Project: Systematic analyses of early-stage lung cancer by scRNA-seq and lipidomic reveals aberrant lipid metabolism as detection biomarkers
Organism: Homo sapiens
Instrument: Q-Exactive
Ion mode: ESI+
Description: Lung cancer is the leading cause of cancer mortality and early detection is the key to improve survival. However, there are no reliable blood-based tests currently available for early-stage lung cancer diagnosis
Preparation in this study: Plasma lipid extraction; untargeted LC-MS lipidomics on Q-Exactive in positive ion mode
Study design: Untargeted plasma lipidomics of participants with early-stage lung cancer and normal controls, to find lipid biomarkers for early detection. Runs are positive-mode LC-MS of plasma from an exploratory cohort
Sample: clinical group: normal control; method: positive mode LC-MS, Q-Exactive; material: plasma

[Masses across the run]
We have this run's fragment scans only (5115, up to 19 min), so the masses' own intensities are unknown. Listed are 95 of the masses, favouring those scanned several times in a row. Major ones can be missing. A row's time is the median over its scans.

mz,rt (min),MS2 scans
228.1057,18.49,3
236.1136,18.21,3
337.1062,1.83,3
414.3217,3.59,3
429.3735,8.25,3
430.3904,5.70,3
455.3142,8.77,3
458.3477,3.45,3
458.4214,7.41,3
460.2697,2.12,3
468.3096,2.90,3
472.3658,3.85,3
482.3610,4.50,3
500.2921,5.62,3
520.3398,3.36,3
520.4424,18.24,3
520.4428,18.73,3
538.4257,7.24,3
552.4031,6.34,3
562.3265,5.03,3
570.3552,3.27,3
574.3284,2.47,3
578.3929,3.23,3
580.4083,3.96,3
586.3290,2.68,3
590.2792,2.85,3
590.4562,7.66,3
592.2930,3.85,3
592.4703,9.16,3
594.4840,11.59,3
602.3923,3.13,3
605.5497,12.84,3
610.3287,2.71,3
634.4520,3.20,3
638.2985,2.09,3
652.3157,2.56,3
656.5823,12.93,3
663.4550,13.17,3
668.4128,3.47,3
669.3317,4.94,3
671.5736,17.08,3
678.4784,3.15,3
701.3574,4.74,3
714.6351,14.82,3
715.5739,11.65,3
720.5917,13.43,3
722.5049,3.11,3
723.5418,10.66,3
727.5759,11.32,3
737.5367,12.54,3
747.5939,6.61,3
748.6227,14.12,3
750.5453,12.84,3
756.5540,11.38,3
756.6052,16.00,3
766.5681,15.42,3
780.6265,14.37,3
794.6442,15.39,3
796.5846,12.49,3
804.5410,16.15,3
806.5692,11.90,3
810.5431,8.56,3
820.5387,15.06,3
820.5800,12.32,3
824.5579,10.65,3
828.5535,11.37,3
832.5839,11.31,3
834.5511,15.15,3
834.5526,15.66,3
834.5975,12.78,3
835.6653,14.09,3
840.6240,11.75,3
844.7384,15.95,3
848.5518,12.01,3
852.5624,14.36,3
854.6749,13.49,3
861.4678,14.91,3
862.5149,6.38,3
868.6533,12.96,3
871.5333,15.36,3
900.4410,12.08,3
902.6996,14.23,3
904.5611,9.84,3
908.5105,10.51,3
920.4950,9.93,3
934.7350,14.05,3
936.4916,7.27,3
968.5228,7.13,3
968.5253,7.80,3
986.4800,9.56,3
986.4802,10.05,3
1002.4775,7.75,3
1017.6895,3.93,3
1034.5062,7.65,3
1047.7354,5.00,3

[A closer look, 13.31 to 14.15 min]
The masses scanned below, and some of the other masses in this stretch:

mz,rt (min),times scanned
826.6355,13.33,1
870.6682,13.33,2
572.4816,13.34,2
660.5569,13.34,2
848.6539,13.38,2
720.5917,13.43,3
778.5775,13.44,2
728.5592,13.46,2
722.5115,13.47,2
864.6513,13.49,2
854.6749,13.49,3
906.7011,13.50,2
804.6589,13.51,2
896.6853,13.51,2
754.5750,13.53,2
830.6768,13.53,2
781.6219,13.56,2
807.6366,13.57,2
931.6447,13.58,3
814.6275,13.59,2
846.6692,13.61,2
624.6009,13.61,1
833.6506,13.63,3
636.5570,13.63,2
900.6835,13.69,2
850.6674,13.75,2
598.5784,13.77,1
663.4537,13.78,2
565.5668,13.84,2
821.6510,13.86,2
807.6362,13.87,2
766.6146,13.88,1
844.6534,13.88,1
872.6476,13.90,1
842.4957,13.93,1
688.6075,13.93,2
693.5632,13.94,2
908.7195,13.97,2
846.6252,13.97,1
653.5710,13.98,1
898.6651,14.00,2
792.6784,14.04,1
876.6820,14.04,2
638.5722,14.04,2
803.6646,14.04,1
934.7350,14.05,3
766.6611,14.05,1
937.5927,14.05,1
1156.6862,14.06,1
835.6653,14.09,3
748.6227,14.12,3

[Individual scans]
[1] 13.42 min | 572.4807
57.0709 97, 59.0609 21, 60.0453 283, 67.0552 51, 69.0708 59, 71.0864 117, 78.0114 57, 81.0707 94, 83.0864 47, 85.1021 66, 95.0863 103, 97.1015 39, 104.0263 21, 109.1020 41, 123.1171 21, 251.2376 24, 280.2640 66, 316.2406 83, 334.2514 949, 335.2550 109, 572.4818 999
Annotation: Ion formula C35H67KNO2+; adduct and structure open. Another ion of the same compound would help confirm this. Estimated probability 0.92.
Peak assignments:
- 57.0709: C4H9+
- 60.0453: C2H6NO+
- 67.0552: C5H7+
- 69.0708: C5H9+
- 71.0864: C5H11+
- 81.0707: C6H9+
- 83.0864: C6H11+
- 85.1021: C6H13+
- 95.0863: C7H11+
- 97.1015: C7H13+
- 109.1020: C8H13+
- 280.2640: C18H34NO+
- 316.2406: C19H35KN+
- 334.2514: C19H37KNO+
- 572.4818: C35H67KNO2+ (precursor)

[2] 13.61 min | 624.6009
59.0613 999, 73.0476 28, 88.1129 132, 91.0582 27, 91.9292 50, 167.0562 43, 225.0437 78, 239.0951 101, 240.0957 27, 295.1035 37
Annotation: Low-mass fragments fit 88.1129 C5H14N+, 59.0613 C2H7N2+. No formula scored well. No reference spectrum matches.

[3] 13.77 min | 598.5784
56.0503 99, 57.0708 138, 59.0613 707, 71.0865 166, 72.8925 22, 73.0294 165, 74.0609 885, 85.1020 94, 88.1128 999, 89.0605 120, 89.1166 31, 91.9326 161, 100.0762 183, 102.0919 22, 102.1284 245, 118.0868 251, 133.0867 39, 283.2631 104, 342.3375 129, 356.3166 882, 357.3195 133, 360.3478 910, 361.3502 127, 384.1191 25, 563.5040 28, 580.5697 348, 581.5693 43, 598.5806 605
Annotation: Tentatively CCCCCCCCCCCCCCCCOCC(O)CN(CCO)C(=O)CCCCCCCCCCCCCCC or a related isomer (C37H75NO4, [M+H]+). Estimated probability 0.61.
Peak assignments:
- 56.0503: C3H6N+
- 57.0708: C4H9+
- 71.0865: C5H11+
- 73.0294: C3H5O2+
- 74.0609: C3H8NO+
- 85.1020: C6H13+
- 88.1128: C5H14N+
- 100.0762: C5H10NO+
- 102.1284: C6H16N+
- 118.0868: C5H12NO2+
- 283.2631: C18H35O2+
- 342.3375: C21H44NO2+
- 356.3166: C21H42NO3+
- 360.3478: C21H46NO3+
- 580.5697: C37H74NO3+ loss of H2O
- 598.5806: C37H76NO4+ (precursor)

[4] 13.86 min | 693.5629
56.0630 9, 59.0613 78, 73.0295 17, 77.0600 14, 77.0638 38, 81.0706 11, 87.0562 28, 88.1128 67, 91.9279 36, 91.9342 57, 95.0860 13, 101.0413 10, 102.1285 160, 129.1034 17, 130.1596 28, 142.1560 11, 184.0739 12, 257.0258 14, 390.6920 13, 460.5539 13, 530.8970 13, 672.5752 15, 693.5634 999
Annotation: Low-mass fragments fit 130.1596 C8H20N+, 102.1285 C6H16N+, 95.0860 C7H11+, 88.1128 C5H14N+, 87.0562 C3H7N2O+, 81.0706 C6H9+, 77.0600 C3H9O2+, 73.0295 C3H5O2+, 59.0613 C2H7N2+. No formula scored well. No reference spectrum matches.

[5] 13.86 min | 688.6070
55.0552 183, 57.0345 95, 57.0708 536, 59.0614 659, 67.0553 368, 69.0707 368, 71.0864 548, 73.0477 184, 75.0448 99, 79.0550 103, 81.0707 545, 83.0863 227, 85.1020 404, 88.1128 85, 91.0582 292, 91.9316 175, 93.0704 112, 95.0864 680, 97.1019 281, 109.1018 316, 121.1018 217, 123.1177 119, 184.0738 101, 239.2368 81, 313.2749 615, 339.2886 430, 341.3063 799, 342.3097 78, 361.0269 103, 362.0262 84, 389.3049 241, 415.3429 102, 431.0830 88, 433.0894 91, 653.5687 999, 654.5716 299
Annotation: Likely formula C40H78O7 ([M+NH4]+, ion C40H82NO7+). This scan alone may not settle the call. Estimated probability 0.91.
Ranked candidates for C40H78O7 [M+NH4]+:
- CCCCCCCCCCCCCCCCCC(=O)OCC(O)COCC(O)COC(=O)CCCCCCCCCCCCCCC (in silico), p=10%
- CCCCCCCCCCCCCCCCCC(=O)OCC(COC(=O)CCCCCCCCCCCCCCC)OCC(O)CO, p=7%
- CCCCCCCCCCCCCCCCCC(=O)OCC(CO)OC(CO)COC(=O)CCCCCCCCCCCCCCC, p=5%
- something else, p=78%
Peak assignments:
- 55.0552: C4H7+
- 57.0345: C3H5O+
- 57.0708: C4H9+
- 67.0553: C5H7+
- 69.0707: C5H9+
- 71.0864: C5H11+
- 75.0448: C3H7O2+
- 79.0550: C6H7+
- 81.0707: C6H9+
- 83.0863: C6H11+
- 85.1020: C6H13+
- 93.0704: C7H9+
- 95.0864: C7H11+
- 97.1019: C7H13+
- 109.1018: C8H13+
- 121.1018: C9H13+
- 123.1177: C9H15+
- 239.2368: C16H31O+
- 313.2749: C19H37O3+
- 341.3063: C21H41O3+
- 415.3429: C24H47O5+

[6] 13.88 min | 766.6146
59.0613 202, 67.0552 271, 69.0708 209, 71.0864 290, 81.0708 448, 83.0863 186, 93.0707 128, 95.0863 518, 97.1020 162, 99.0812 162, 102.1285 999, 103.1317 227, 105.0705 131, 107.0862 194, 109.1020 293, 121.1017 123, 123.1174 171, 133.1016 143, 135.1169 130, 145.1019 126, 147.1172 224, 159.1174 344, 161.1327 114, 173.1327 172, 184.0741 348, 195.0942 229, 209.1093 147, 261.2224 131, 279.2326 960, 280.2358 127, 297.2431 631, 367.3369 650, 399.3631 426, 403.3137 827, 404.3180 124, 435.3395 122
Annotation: Low-mass fragments fit 159.1174 C12H15+, 147.1172 C11H15+, 145.1019 C11H13+, 133.1016 C10H13+, 123.1174 C9H15+, 121.1017 C9H13+, 109.1020 C8H13+, 107.0862 C8H11+, 105.0705 C8H9+, 102.1285 C6H16N+, 97.1020 C7H13+, 95.0863 C7H11+, 93.0707 C7H9+, 83.0863 C6H11+, 81.0708 C6H9+, 71.0864 C5H11+, 69.0708 C5H9+, 67.0552 C5H7+, 59.0613 C2H7N2+. No formula scored well. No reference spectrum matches.

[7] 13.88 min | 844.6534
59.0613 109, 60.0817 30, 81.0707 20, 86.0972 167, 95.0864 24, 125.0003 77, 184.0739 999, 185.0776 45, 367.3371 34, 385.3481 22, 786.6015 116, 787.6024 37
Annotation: Tentative composition C49H92NNaO6P+. Another ion of the same compound would help confirm this. Estimated probability 0.85.
Peak assignments:
- 86.0972: C5H12N+

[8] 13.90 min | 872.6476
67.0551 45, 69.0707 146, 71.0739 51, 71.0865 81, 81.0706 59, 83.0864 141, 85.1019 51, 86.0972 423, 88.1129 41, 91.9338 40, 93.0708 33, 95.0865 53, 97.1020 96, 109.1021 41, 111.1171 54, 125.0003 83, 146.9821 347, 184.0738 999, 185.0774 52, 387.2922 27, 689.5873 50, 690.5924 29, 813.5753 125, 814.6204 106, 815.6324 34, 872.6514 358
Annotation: Tentative composition C50H92NNaO7P+. Another ion of the same compound would help confirm this. Estimated probability 0.70.
Peak assignments:
- 67.0551: C5H7+
- 69.0707: C5H9+
- 71.0865: C5H11+
- 81.0706: C6H9+
- 83.0864: C6H11+
- 85.1019: C6H13+
- 86.0972: C5H12N+
- 88.1129: C5H14N+
- 95.0865: C7H11+
- 97.1020: C7H13+
- 109.1021: C8H13+
- 111.1171: C8H15+
- 146.9821: C2H5NaO4P+
- 872.6514: C50H92NNaO7P+ (precursor)

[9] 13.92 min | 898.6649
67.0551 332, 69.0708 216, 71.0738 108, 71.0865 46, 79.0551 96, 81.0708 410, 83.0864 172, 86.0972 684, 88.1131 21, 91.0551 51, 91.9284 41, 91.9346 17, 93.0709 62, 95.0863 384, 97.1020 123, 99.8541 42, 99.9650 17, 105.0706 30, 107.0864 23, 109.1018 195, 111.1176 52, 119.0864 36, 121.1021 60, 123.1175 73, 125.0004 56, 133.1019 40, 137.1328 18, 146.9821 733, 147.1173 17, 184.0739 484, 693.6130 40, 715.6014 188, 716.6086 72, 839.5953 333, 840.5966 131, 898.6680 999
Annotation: Neutral losses: C3H9N to 839.5953. Low-mass fragments fit 133.1019 C10H13+, 123.1175 C9H15+, 121.1021 C9H13+, 111.1176 C8H15+, 109.1018 C8H13+, 97.1020 C7H13+, 95.0863 C7H11+, 93.0709 C7H9+, 91.0551 C7H7+, 86.0972 C5H12N+, 83.0864 C6H11+, 81.0708 C6H9+, 79.0551 C6H7+, 71.0865 C5H11+, 69.0708 C5H9+, 67.0551 C5H7+. No formula scored well. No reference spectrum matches.

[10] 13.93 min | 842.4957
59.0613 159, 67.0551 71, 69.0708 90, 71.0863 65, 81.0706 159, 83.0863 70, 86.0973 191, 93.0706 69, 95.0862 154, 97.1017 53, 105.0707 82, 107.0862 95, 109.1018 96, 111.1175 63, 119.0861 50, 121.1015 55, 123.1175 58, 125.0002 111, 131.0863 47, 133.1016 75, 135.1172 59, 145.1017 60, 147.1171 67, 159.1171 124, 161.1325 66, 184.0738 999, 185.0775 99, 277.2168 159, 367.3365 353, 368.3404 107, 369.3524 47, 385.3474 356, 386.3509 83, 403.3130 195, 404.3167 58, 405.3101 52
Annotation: Low-mass fragments fit 145.1017 C11H13+, 135.1172 C10H15+, 133.1016 C10H13+, 123.1175 C9H15+, 121.1015 C9H13+, 111.1175 C8H15+, 109.1018 C8H13+, 107.0862 C8H11+, 105.0707 C8H9+, 97.1017 C7H13+, 95.0862 C7H11+, 93.0706 C7H9+, 86.0973 C5H12N+, 83.0863 C6H11+, 81.0706 C6H9+, 71.0863 C5H11+, 69.0708 C5H9+, 67.0551 C5H7+, 59.0613 C2H7N2+. No formula scored well. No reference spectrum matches.

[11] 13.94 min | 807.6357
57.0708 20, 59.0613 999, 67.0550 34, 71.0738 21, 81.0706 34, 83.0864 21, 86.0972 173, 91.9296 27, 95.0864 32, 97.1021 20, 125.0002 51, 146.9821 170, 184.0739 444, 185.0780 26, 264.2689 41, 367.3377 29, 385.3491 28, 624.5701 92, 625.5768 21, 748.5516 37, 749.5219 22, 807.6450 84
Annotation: Likely formula C45H89N2O6P ([M+Na]+, ion C45H89N2NaO6P+). Estimated probability 0.72.
Peak assignments:
- 59.0613: C2H7N2+
- 86.0972: C5H12N+
- 807.6450: C45H89N2NaO6P+ (precursor)

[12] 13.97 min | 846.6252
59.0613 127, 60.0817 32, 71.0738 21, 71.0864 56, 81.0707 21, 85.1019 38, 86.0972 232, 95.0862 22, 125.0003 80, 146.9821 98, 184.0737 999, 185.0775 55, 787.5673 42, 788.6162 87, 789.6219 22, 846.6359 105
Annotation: Likely the lipid PS 40:1 (C46H88NO10P, [M+H]+). Estimated probability 0.78.
Peak assignments:
- 71.0864: C5H11+
- 86.0972: C5H12N+
- 125.0003: C2H6O4P+
- 788.6162: C44H87NO8P+ loss of C2H2O2
- 846.6359: C46H89NO10P+ (precursor)

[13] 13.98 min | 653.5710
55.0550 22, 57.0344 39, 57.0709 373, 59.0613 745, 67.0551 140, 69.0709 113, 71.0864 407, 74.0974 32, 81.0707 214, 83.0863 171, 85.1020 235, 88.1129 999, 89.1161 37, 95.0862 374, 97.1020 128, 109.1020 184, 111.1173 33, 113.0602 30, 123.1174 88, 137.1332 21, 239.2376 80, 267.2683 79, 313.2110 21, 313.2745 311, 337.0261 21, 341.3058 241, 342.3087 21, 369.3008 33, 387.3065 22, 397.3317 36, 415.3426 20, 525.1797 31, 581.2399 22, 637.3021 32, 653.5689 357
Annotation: Comes out with scan 5, and the two masses fit one molecule, C40H78O7, as [M+NH4]+ there and [M+H-H2O]+ here. That would make the ion C40H77O6+.
Peak assignments:
- 57.0709: C4H9+
- 67.0551: C5H7+
- 69.0709: C5H9+
- 71.0864: C5H11+
- 81.0707: C6H9+
- 83.0863: C6H11+
- 85.1020: C6H13+
- 95.0862: C7H11+
- 97.1020: C7H13+
- 109.1020: C8H13+
- 123.1174: C9H15+
- 239.2376: C16H31O+
- 267.2683: C18H35O+
- 313.2745: C19H37O3+
- 341.3058: C21H41O3+
- 653.5689: C40H77O6+ (precursor)

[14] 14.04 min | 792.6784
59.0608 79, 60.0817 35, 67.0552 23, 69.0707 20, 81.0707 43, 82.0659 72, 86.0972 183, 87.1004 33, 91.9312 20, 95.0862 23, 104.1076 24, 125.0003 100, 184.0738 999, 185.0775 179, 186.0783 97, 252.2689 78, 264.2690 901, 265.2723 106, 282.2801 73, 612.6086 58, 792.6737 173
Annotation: Low-mass fragments fit 86.0972 C5H12N+, 82.0659 C5H8N+, 59.0608 C2H7N2+. No formula scored well. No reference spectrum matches.

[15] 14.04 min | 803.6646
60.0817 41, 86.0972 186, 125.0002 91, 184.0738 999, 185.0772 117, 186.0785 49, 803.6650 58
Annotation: Tentative composition C45H92N2O7P+. This scan alone may not settle the call. Estimated probability 0.58.
Peak assignments:
- 60.0817: C3H10N+
- 86.0972: C5H12N+
- 125.0002: C2H6O4P+
- 803.6650: C45H92N2O7P+ (precursor)

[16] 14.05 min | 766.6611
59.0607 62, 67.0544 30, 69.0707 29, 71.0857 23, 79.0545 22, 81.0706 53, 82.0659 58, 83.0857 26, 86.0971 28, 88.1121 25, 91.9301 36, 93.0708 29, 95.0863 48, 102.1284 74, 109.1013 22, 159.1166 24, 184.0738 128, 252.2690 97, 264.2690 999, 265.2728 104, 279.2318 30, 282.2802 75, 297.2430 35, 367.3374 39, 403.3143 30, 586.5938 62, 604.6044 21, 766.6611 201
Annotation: Likely the lipid HexCer 40:1;O2 (C46H89NO8, [M+H-H2O]+). Estimated probability 0.81.
Peak assignments:
- 81.0706: C6H9+
- 82.0659: C5H8N+
- 95.0863: C7H11+
- 102.1284: C6H16N+
- 252.2690: C17H34N+
- 264.2690: C18H34N+
- 282.2802: C18H36NO+
- 586.5938: C40H76NO+ loss of C6H12O6
- 766.6611: C46H88NO7+ (precursor)

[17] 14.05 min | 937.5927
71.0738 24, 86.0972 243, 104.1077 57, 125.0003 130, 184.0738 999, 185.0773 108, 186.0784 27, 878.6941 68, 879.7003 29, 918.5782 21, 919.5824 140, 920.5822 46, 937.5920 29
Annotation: Tentative composition C50H86N2O12P+. Estimated probability 0.61.
Peak assignments:
- 86.0972: C5H12N+
- 104.1077: C5H14NO+
- 125.0003: C2H6O4P+
- 919.5824: C50H84N2O11P+ loss of H2O
- 937.5920: C50H86N2O12P+ (precursor)

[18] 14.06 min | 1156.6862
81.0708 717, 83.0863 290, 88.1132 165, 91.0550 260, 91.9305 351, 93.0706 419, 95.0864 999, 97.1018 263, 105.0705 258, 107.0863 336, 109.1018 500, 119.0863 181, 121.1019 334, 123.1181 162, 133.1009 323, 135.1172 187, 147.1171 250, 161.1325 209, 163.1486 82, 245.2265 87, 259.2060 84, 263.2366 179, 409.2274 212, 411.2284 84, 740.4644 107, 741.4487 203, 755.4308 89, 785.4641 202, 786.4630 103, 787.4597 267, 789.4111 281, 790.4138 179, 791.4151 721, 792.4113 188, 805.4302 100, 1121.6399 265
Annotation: Low-mass fragments fit 163.1486 C12H19+, 147.1171 C11H15+, 135.1172 C10H15+, 123.1181 C9H15+, 121.1019 C9H13+, 119.0863 C9H11+, 109.1018 C8H13+, 107.0863 C8H11+, 105.0705 C8H9+, 97.1018 C7H13+, 95.0864 C7H11+, 93.0706 C7H9+, 91.0550 C7H7+, 88.1132 C5H14N+, 83.0863 C6H11+, 81.0708 C6H9+. Commonly read as 91.0550 (benzyl or tropylium), though other structures fit. No formula scored well. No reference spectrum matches.

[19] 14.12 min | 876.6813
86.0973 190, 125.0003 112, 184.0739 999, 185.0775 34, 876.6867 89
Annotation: Level 3: PC O-44:6 | C52H94NO7P | [M+H]+.
Peak assignments:
- 86.0973: C5H12N+
- 125.0003: C2H6O4P+
- 876.6867: C52H95NO7P+ (precursor)

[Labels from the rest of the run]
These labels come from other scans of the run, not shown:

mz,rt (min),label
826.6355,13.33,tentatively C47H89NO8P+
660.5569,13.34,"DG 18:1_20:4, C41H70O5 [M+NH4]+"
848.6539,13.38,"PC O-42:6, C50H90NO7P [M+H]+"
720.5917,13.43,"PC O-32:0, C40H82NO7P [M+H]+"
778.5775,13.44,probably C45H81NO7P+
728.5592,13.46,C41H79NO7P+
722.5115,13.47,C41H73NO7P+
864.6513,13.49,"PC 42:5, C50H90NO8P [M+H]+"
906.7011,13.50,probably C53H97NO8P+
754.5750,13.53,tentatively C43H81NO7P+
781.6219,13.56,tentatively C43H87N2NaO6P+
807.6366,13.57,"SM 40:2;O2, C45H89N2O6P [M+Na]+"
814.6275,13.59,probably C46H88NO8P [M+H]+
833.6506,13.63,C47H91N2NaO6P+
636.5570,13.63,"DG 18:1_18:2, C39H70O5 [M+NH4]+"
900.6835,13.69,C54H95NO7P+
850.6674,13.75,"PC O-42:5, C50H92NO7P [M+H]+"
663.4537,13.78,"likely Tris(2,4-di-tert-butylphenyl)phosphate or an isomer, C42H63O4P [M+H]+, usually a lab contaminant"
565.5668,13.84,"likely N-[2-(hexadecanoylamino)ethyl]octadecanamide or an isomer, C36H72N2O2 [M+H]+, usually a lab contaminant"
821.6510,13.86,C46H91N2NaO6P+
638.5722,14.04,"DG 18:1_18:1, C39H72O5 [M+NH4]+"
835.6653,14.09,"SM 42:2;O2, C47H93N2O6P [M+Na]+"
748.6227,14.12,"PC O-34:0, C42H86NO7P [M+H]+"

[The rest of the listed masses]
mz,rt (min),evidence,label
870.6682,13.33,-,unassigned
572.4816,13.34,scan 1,probably C35H67KNO2+
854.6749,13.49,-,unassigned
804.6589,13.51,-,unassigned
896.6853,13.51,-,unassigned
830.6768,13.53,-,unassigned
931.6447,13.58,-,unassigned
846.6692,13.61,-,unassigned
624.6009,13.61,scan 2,unassigned
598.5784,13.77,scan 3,"tentatively CCCCCCCCCCCCCCCCOCC(O)CN(CCO)C(=O)CCCCCCCCCCCCCCC or an isomer, C37H75NO4 [M+H]+"
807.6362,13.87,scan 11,probably C45H89N2O6P [M+Na]+
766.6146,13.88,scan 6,unassigned
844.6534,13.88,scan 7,tentatively C49H92NNaO6P+
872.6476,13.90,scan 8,tentatively C50H92NNaO7P+
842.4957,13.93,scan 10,unassigned
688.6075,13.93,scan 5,probably C40H78O7 [M+NH4]+
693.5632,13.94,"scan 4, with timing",probably [M+Na]+ of the molecule that gives 688.6075 (C40H78O7)
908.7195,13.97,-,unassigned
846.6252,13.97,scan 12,"likely PS 40:1, C46H88NO10P [M+H]+"
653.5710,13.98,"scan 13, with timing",probably [M+H-H2O]+ of the molecule that gives 688.6075 (C40H78O7)
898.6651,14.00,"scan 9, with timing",probably [M+Na]+ of the molecule that gives 876.6820 (PC O-44:6)
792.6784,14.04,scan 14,unassigned
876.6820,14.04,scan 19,"PC O-44:6, C52H94NO7P [M+H]+"
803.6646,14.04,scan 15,tentatively C45H92N2O7P+
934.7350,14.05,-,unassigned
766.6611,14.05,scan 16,"likely HexCer 40:1;O2, C46H89NO8 [M+H-H2O]+"
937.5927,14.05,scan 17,tentatively C50H86N2O12P+
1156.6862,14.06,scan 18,unassigned

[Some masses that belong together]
- At 13.93 min, 3 masses probably come from one molecule, C40H78O7: 688.6075 [M+NH4]+, 693.5632 [M+Na]+ and 653.5710 [M+H-H2O]+.
- At 14.04 min, 2 masses probably come from one molecule, PC O-44:6 (C52H94NO7P): 876.6820 [M+H]+ and 898.6651 [M+Na]+.